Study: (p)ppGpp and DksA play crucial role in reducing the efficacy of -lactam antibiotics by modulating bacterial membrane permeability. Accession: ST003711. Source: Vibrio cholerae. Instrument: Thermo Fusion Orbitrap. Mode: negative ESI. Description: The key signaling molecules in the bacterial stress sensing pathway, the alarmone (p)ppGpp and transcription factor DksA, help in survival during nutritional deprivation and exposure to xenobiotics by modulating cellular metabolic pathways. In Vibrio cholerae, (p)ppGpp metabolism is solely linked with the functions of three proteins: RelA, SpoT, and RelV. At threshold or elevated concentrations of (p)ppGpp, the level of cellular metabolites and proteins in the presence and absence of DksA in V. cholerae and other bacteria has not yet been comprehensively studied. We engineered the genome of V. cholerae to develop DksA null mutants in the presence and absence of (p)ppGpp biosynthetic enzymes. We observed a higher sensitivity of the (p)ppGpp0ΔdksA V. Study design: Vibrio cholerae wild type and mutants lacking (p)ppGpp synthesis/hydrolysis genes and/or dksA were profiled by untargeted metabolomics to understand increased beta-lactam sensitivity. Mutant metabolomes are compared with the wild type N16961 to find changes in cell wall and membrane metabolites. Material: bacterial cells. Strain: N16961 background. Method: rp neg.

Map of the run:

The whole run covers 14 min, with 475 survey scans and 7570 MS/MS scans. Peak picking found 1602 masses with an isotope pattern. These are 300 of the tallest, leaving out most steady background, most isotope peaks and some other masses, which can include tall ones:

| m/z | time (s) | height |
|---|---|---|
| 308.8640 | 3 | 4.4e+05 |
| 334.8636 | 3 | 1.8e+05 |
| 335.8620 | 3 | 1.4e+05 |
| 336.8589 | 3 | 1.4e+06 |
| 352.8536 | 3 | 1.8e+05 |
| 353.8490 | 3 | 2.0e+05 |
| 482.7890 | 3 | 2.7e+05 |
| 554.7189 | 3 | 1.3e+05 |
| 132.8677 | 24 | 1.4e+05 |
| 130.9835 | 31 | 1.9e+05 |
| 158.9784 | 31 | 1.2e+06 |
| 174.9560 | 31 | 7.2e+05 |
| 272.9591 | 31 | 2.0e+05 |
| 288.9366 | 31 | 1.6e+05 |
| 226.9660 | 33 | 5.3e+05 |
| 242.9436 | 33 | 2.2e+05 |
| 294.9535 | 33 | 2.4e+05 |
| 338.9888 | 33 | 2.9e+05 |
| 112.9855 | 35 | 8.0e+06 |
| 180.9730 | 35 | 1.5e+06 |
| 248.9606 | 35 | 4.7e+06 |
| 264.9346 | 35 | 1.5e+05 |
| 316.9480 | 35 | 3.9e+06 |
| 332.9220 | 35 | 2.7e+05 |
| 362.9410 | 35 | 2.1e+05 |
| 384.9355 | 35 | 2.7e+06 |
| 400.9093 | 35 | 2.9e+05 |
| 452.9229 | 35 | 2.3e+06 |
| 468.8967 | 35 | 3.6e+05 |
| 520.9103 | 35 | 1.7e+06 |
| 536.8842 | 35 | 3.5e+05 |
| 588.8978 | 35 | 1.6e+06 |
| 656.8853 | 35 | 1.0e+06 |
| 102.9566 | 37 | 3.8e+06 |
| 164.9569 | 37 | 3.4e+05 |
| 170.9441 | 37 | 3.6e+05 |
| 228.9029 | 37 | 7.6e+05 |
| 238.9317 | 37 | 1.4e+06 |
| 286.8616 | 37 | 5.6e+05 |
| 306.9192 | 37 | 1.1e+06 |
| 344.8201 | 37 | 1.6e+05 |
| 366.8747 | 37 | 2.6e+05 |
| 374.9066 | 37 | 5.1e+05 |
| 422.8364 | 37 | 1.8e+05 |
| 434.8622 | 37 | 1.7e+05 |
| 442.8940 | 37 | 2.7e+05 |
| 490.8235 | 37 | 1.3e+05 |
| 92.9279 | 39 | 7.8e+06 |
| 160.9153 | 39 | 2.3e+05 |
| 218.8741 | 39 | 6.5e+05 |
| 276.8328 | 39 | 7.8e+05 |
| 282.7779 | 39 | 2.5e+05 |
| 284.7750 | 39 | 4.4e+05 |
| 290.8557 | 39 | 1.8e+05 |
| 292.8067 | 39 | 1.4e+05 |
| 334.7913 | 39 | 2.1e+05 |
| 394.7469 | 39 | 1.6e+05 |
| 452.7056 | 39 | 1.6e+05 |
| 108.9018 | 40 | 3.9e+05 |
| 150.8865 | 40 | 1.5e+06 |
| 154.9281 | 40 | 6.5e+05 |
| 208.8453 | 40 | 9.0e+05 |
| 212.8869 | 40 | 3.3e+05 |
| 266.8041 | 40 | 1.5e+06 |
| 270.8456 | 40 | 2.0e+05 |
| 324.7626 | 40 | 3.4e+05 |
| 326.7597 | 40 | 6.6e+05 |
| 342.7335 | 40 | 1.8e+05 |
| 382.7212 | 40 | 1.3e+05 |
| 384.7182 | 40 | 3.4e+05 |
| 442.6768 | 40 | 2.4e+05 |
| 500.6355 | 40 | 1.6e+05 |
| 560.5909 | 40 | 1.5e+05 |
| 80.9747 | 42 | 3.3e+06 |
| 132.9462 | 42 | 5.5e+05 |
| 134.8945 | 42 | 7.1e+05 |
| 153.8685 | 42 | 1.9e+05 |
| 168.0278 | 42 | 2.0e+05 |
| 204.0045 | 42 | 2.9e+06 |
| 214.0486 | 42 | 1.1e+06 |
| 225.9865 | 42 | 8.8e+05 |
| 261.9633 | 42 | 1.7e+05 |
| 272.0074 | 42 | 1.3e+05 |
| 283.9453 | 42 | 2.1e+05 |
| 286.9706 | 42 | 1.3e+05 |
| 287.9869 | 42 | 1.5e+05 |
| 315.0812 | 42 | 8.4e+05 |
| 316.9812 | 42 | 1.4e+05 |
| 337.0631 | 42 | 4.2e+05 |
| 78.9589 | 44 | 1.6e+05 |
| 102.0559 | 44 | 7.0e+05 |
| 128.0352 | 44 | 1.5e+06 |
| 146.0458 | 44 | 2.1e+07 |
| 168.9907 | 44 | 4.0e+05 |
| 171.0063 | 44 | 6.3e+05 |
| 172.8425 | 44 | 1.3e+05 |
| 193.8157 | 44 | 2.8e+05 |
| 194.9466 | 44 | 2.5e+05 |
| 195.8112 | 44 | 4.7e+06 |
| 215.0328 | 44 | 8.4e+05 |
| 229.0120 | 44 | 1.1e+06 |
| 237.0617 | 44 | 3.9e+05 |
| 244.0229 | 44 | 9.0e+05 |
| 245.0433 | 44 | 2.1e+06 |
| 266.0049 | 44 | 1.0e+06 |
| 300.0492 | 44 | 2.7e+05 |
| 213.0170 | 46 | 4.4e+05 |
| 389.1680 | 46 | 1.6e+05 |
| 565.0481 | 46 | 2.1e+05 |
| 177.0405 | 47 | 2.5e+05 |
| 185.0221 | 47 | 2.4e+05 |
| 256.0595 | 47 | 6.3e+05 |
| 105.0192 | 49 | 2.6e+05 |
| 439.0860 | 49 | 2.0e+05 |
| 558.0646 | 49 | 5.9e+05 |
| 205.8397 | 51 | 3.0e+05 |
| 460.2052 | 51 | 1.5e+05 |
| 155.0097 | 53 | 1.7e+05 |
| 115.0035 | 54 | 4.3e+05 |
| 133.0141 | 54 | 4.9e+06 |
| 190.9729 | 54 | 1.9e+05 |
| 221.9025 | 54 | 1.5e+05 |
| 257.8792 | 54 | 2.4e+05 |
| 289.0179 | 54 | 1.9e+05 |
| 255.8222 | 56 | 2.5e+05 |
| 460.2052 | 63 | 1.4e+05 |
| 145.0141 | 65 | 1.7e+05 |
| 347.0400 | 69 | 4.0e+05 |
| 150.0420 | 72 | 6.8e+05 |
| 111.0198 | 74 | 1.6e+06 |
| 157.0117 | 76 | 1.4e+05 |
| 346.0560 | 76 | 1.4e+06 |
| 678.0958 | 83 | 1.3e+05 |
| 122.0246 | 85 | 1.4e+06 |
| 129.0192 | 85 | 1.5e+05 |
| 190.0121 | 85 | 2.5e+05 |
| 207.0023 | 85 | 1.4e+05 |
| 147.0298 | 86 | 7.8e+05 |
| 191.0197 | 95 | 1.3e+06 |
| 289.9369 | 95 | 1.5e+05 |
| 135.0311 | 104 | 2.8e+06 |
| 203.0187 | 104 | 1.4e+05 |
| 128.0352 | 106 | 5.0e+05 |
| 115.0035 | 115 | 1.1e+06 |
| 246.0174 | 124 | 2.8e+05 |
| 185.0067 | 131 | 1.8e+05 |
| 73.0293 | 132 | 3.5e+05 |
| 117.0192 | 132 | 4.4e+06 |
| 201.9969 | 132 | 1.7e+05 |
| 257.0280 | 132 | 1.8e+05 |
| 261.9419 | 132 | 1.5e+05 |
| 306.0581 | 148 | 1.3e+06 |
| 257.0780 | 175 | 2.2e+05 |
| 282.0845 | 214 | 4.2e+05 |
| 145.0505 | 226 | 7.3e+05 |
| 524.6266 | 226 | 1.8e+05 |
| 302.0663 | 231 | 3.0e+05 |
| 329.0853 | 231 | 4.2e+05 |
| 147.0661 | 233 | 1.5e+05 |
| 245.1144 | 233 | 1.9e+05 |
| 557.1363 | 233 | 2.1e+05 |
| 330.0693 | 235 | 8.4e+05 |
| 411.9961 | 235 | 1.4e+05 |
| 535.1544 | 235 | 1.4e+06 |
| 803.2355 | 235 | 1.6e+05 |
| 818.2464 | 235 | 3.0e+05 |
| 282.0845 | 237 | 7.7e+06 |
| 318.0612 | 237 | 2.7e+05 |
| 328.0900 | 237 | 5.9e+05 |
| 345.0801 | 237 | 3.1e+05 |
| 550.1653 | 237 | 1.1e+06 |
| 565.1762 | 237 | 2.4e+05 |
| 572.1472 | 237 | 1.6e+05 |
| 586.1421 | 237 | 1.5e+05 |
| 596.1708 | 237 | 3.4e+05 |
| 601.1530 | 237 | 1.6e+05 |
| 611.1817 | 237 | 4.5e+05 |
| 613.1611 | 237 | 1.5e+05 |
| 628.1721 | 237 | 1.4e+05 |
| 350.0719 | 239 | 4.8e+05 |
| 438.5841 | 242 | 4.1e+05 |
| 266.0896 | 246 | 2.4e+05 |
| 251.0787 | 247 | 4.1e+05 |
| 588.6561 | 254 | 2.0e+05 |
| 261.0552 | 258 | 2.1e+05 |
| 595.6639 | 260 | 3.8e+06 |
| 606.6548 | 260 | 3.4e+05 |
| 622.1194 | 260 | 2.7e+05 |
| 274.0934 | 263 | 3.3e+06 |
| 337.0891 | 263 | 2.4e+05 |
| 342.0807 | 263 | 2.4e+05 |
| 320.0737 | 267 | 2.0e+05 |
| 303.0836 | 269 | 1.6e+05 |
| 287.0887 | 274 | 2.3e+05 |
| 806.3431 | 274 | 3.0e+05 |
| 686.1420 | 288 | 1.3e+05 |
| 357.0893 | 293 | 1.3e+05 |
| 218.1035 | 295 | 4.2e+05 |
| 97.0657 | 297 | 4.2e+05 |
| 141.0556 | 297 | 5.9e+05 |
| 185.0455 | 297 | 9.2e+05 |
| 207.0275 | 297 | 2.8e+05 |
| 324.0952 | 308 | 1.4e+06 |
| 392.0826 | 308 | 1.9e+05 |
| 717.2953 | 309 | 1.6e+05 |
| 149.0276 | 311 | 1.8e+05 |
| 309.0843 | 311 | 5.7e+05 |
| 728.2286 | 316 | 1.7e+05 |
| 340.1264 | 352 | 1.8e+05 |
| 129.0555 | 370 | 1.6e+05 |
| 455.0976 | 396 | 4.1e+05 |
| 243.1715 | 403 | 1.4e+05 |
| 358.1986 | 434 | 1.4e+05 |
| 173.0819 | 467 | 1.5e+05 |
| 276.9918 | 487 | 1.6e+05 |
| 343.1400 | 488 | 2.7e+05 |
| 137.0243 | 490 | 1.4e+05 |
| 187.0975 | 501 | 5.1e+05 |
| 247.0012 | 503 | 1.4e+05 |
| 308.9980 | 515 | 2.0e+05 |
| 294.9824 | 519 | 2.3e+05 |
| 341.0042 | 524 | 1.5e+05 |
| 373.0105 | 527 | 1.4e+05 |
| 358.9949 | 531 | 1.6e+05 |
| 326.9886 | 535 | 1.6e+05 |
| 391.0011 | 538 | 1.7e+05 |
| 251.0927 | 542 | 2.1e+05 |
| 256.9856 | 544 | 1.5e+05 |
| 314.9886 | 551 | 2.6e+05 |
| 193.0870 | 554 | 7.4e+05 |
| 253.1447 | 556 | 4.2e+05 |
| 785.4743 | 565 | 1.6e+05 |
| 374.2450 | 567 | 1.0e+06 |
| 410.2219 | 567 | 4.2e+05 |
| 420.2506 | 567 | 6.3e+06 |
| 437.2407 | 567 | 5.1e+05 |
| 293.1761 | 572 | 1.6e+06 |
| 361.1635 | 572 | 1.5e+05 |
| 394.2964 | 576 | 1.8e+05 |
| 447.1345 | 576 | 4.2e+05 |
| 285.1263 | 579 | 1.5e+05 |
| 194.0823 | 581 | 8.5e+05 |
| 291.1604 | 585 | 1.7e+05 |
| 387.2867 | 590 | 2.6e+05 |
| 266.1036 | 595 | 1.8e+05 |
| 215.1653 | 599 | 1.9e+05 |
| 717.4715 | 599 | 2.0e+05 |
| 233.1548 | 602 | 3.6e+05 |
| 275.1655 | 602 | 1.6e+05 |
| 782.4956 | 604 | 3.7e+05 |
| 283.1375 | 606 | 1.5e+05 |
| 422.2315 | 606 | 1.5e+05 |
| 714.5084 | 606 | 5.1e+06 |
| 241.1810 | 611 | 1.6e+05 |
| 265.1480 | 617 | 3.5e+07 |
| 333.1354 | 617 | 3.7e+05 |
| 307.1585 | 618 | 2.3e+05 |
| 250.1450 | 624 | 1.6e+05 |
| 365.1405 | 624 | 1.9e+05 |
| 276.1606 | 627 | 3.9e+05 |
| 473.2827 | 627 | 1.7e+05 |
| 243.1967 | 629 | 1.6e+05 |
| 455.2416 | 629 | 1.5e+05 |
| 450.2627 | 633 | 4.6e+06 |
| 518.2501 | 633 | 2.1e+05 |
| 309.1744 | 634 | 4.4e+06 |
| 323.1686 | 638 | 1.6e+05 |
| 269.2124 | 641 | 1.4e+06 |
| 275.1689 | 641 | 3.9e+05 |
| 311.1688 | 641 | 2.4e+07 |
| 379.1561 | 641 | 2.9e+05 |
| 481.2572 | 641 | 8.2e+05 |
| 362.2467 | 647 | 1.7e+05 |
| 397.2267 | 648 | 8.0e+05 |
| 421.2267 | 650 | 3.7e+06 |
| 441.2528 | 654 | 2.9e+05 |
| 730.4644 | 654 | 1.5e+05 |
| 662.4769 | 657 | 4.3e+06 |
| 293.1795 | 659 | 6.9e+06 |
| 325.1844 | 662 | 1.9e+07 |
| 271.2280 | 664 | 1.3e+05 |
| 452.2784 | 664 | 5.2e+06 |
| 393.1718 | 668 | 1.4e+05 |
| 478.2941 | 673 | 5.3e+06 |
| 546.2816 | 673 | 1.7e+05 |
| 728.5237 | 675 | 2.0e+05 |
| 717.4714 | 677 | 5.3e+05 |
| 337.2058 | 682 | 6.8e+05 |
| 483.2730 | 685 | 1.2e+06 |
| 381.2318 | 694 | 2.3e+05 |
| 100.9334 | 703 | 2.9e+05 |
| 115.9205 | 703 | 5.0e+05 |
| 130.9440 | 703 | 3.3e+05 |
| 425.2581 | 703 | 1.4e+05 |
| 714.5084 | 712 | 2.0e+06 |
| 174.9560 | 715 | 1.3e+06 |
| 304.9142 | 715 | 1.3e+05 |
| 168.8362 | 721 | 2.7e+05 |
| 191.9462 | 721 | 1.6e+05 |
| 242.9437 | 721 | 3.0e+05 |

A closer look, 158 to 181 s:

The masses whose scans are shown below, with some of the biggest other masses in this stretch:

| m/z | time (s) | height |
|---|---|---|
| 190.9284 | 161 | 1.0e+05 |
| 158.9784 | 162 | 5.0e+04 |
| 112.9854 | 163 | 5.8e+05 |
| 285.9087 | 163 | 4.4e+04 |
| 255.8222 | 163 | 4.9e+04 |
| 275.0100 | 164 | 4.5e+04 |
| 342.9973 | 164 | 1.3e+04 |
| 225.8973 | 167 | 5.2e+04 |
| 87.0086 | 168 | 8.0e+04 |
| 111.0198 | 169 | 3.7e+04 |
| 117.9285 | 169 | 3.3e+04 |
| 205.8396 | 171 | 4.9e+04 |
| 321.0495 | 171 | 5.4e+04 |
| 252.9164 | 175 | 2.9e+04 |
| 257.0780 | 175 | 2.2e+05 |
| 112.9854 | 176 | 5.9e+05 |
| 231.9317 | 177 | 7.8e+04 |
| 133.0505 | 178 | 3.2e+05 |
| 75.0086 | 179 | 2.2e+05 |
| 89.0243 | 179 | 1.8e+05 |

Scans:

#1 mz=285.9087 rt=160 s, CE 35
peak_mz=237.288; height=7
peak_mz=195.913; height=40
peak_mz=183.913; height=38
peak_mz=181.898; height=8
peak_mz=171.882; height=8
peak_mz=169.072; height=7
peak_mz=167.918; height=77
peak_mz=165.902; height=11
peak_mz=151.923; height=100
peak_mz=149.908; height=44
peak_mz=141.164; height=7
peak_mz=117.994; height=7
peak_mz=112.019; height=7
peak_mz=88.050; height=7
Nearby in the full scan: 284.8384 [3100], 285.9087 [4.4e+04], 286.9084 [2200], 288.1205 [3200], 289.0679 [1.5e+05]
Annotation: Likely inorganic or metal-containing ion. Estimated probability 0.80.

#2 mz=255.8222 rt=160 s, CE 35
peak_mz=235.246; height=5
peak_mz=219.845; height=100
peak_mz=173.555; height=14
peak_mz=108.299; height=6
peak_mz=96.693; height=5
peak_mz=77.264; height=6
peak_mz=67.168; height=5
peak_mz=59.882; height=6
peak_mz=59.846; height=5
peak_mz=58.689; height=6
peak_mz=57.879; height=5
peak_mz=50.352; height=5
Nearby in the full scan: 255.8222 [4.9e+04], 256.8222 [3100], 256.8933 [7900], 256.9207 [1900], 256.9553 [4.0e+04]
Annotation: Likely inorganic or metal-containing ion. This scan alone may not settle the call. Estimated probability 0.78.

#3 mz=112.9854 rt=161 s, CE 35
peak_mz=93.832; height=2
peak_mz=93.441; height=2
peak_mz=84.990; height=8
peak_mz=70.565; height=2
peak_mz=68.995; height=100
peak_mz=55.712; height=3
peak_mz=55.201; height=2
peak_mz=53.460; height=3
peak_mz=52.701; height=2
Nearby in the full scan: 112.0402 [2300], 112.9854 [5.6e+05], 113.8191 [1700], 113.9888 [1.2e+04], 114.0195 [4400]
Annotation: Tentatively Trifluoroacetic acid, O=C(O)C(F)(F)F (C2HF3O2, [M-H]-). Estimated probability 0.65.
Structure candidates for C2HF3O2 [M-H]-, most likely first:
Trifluoroacetic acid, O=C(O)C(F)(F)F 0.65
other 0.35
Fragment ions:
68.995 = CF3- (CO2 lost)
84.990 = CF3O- (CO lost)

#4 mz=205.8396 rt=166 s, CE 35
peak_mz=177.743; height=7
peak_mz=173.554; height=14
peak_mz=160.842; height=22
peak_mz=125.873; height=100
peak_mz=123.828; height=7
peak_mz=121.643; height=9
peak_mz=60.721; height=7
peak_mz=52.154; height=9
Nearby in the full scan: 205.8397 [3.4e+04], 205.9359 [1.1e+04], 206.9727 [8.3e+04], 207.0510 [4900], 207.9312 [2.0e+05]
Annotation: Likely inorganic or metal-containing ion. Estimated probability 0.80.

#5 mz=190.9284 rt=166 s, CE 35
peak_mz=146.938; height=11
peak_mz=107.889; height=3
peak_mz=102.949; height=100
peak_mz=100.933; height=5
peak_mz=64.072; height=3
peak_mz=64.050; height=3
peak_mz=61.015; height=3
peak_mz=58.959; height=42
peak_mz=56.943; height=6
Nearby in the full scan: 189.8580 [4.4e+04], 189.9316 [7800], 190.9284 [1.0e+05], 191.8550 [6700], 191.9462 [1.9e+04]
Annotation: Likely inorganic or metal-containing ion. Estimated probability 0.80.

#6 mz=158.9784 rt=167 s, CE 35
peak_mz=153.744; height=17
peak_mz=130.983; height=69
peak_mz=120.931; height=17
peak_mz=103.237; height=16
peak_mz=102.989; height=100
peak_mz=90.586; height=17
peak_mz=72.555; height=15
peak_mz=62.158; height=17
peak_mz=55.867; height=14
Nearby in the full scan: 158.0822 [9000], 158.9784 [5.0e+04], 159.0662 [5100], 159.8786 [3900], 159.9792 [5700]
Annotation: Reads as magnesium adduct ion (MgC3H3O6-). This scan alone may not settle the call. Estimated probability 0.84.

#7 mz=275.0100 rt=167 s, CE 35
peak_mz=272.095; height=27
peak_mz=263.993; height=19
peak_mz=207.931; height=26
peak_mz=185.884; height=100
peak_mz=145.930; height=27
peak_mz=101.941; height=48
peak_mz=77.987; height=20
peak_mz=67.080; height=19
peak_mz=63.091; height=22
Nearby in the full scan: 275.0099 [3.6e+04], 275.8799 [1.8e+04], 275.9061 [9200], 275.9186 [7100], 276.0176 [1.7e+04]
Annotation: Likely inorganic or metal-containing ion. Estimated probability 0.65.

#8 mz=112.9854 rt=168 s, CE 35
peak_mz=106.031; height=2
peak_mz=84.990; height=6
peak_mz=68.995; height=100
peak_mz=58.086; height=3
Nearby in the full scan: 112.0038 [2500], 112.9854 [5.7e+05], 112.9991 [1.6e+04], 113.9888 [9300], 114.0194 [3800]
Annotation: Tentatively Trifluoroacetic acid, O=C(O)C(F)(F)F (C2HF3O2, [M-H]-). Estimated probability 0.60.
Structure candidates for C2HF3O2 [M-H]-, most likely first:
Trifluoroacetic acid, O=C(O)C(F)(F)F 0.60
other 0.40
Fragment ions:
68.995 = CF3- (CO2 lost)
84.990 = CF3O- (CO lost)

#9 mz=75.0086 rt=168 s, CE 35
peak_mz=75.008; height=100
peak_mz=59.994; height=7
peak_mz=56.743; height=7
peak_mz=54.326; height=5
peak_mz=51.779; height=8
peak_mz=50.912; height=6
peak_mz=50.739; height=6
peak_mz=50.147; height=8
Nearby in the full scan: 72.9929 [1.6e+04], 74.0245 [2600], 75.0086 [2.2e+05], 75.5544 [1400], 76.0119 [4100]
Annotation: Ion formula probably C2H3O3-. This scan alone may not settle the call.

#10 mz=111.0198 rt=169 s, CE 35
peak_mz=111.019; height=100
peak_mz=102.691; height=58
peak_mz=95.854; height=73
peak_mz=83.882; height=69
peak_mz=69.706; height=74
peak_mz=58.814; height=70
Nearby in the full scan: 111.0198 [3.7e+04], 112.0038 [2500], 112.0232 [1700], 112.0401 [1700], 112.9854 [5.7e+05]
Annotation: Ion formula probably C4H3N2O2-. Possibly formed in the source. Some main peaks are unassigned, so the spectrum may be mixed.

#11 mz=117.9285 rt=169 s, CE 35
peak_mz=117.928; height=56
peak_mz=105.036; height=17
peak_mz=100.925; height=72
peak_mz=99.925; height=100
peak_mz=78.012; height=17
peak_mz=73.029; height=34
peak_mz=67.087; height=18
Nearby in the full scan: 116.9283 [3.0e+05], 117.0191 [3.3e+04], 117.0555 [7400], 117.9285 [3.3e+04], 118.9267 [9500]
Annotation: Likely inorganic or metal-containing ion. Estimated probability 0.80.

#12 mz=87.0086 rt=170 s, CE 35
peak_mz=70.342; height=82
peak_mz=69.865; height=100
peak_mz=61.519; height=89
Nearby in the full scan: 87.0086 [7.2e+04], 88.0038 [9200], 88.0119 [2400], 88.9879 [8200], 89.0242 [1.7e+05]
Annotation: Ion formula C3H3O3-; adduct and structure open. Possibly formed in the source. Some main peaks are unassigned, so the spectrum may be mixed.

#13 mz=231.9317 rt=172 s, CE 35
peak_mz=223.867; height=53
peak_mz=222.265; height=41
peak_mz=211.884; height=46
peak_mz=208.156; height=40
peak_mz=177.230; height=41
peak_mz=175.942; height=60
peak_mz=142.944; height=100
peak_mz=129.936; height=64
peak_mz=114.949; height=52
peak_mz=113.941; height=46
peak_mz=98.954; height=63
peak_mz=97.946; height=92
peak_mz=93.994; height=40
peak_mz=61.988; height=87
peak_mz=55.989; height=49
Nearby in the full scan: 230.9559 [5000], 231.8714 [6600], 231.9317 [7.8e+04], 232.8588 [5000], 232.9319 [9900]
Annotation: Likely inorganic or metal-containing ion. Estimated probability 0.65.

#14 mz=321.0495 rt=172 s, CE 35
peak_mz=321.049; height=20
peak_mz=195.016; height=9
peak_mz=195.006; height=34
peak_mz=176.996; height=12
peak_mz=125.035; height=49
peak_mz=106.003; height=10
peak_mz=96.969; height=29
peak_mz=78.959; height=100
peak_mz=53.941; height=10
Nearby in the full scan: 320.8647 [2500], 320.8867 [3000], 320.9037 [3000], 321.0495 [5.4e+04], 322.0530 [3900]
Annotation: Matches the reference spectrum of Thymidine 5'-monophosphate. Formula C10H15N2O8P, ion [M-H]-, structure Cc1cn(C2CC(O)C(COP(=O)(O)O)O2)c(=O)[nH]c1=O.
Fragment ions:
78.959 = O3P- metaphosphate
96.969 = H2O4P- dihydrogen phosphate
125.035 = C5H5N2O2- (*n1cc(C)c(=O)[nH]c1=O)
176.996 = C5H6O5P-
195.006 = C5H8O6P- (*C1CC(O)C(COP(=O)(O)O)O1)
321.049 = precursor

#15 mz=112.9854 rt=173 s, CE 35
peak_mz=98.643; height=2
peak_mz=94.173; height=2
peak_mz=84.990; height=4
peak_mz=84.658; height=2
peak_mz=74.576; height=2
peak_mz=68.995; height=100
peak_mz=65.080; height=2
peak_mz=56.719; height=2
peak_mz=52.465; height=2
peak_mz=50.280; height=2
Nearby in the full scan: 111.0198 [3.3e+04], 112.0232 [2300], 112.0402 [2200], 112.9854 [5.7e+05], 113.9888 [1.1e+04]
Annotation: Tentatively Trifluoroacetic acid, O=C(O)C(F)(F)F (C2HF3O2, [M-H]-). Estimated probability 0.51.
Structure candidates for C2HF3O2 [M-H]-, most likely first:
Trifluoroacetic acid, O=C(O)C(F)(F)F 0.51
other 0.49
Fragment ions:
68.995 = CF3- (CO2 lost)

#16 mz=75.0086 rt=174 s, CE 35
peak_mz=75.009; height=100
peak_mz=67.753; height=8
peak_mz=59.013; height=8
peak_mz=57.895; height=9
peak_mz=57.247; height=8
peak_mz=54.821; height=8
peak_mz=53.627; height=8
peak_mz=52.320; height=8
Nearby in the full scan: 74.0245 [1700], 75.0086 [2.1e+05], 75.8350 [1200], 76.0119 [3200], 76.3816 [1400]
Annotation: Ion formula probably C2H3O3-. This scan alone may not settle the call.

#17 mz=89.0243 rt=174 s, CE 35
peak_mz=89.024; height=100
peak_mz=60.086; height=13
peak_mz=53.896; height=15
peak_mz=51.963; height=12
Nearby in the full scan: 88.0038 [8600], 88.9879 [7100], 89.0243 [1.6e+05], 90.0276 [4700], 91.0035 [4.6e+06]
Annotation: Ion formula C3H5O3-; adduct and structure open. Possibly formed in the source.

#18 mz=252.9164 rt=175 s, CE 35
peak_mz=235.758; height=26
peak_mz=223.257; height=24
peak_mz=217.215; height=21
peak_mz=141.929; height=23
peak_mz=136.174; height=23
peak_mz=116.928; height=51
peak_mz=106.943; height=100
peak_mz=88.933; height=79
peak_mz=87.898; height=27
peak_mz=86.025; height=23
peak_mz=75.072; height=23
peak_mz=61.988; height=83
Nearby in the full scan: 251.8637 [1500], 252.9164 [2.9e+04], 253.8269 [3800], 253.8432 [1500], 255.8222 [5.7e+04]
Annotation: Likely inorganic or metal-containing ion. Estimated probability 0.80.

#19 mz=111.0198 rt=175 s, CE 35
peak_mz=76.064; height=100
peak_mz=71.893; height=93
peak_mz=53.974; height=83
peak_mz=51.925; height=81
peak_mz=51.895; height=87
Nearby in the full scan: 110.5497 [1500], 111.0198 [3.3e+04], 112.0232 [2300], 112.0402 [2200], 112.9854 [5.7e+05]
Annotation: Likely inorganic or metal-containing ion. Estimated probability 0.65.

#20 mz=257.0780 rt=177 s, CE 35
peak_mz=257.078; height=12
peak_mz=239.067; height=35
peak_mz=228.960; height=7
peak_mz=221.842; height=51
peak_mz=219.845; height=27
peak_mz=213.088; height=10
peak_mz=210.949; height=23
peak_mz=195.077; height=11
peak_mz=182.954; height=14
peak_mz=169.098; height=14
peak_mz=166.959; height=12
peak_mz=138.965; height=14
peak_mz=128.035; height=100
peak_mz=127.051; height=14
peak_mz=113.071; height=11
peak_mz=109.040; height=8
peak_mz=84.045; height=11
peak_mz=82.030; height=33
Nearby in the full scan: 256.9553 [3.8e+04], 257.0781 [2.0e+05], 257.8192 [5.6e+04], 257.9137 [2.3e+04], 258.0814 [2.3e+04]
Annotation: Ion formula C10H13N2O6-; adduct and structure open. Estimated probability 1.00.
Fragment ions:
82.030 = C4H4NO-
84.045 = C4H6NO-
109.040 = C5H5N2O-
113.071 = C5H9N2O-
127.051 = C5H7N2O2-
128.035 = C5H6NO3-
169.098 = C8H13N2O2- (C2O4 lost)
195.077 = C9H11N2O3- (CH2O3 lost)
213.088 = C9H13N2O4- (CO2 lost)
239.067 = C10H11N2O5- (H2O lost)
257.078 = precursor

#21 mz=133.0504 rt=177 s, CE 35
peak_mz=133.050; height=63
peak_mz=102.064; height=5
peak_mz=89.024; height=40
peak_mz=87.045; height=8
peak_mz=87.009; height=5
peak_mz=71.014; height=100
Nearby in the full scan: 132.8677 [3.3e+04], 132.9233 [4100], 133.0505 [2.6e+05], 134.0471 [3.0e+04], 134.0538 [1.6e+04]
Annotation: Ion formula C5H9O4-; adduct and structure open. Estimated probability 0.96.
Fragment ions:
71.014 = C3H3O2- (C2H6O2 lost)
87.009 = C3H3O3- (C2H6O lost)
87.045 = C4H7O2- (CH2O2 lost)
89.024 = C3H5O3- (C2H4O lost)
133.050 = precursor

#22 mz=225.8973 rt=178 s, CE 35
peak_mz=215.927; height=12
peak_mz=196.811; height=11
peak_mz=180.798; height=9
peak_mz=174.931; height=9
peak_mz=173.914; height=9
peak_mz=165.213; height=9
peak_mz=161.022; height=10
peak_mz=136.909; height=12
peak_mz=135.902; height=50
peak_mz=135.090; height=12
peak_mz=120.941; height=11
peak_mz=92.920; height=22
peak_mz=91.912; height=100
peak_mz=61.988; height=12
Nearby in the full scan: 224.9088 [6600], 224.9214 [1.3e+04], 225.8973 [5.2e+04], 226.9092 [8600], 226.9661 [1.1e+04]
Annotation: Likely inorganic or metal-containing ion. Estimated probability 0.80.

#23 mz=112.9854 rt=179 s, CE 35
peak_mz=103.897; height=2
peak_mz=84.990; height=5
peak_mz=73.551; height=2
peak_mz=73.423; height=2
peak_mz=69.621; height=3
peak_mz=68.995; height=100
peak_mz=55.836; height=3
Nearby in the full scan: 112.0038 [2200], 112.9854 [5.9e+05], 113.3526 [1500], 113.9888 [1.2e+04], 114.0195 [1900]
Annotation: Tentatively Trifluoroacetic acid, O=C(O)C(F)(F)F (C2HF3O2, [M-H]-). Estimated probability 0.51.
Structure candidates for C2HF3O2 [M-H]-, most likely first:
Trifluoroacetic acid, O=C(O)C(F)(F)F 0.51
other 0.49
Fragment ions:
68.995 = CF3- (CO2 lost)
84.990 = CF3O- (CO lost)

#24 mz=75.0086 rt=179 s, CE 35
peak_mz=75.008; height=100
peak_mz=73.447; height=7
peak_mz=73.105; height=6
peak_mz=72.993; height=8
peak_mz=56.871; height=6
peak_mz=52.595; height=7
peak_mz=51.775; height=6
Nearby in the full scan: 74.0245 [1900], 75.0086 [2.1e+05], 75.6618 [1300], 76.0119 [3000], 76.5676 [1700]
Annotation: Ion formula C2H3O3-; adduct and structure open. This scan alone may not settle the call.

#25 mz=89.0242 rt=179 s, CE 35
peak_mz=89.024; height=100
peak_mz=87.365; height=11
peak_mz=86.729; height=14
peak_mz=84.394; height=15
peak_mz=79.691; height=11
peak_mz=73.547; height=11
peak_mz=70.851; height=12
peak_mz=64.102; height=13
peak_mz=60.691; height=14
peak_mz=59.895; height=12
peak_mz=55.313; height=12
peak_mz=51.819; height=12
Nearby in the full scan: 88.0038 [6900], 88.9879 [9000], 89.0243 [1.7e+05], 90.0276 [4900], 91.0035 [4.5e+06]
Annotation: Ion formula C3H5O3-; adduct and structure open. Possibly formed in the source. Some main peaks are unassigned, so the spectrum may be mixed.

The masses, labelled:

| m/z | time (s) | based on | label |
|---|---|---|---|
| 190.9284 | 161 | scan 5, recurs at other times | probably an inorganic or metal-containing ion (perhaps background, or a peak's tail) |
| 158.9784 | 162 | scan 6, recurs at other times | probably a magnesium adduct ion (perhaps background, or a peak's tail) |
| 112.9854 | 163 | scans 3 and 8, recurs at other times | tentatively Trifluoroacetic acid, C2HF3O2 [M-H]-, usually a lab contaminant (perhaps background, or a peak's tail) |
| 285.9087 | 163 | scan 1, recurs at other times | probably an inorganic or metal-containing ion (perhaps background, or a peak's tail) |
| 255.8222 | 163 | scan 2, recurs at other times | probably an inorganic or metal-containing ion (perhaps background, or a peak's tail) |
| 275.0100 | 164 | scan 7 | probably an inorganic or metal-containing ion |
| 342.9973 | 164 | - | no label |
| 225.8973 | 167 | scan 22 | probably an inorganic or metal-containing ion |
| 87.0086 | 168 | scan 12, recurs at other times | probably C3H3O3- (the spectrum may be mixed) (perhaps background, or a peak's tail) |
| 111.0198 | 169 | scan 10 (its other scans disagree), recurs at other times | tentatively C4H3N2O2- (the spectrum may be mixed) (perhaps background, or a peak's tail) |
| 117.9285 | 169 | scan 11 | probably an inorganic or metal-containing ion |
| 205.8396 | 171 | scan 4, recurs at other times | probably an inorganic or metal-containing ion (perhaps background, or a peak's tail) |
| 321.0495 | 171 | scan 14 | putatively Thymidine 5'-monophosphate, C10H15N2O8P [M-H]- |
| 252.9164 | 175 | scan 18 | probably an inorganic or metal-containing ion |
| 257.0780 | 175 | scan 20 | C10H13N2O6- |
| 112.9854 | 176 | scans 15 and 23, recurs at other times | tentatively Trifluoroacetic acid, C2HF3O2 [M-H]-, usually a lab contaminant (perhaps background, or a peak's tail) |
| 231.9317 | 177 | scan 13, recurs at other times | probably an inorganic or metal-containing ion (perhaps background, or a peak's tail) |
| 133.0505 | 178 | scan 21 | C5H9O4- |
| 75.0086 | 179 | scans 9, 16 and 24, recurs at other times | tentatively C2H3O3- (perhaps background, or a peak's tail) |
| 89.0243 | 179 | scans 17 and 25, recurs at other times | probably C3H5O3- (perhaps background, or a peak's tail) |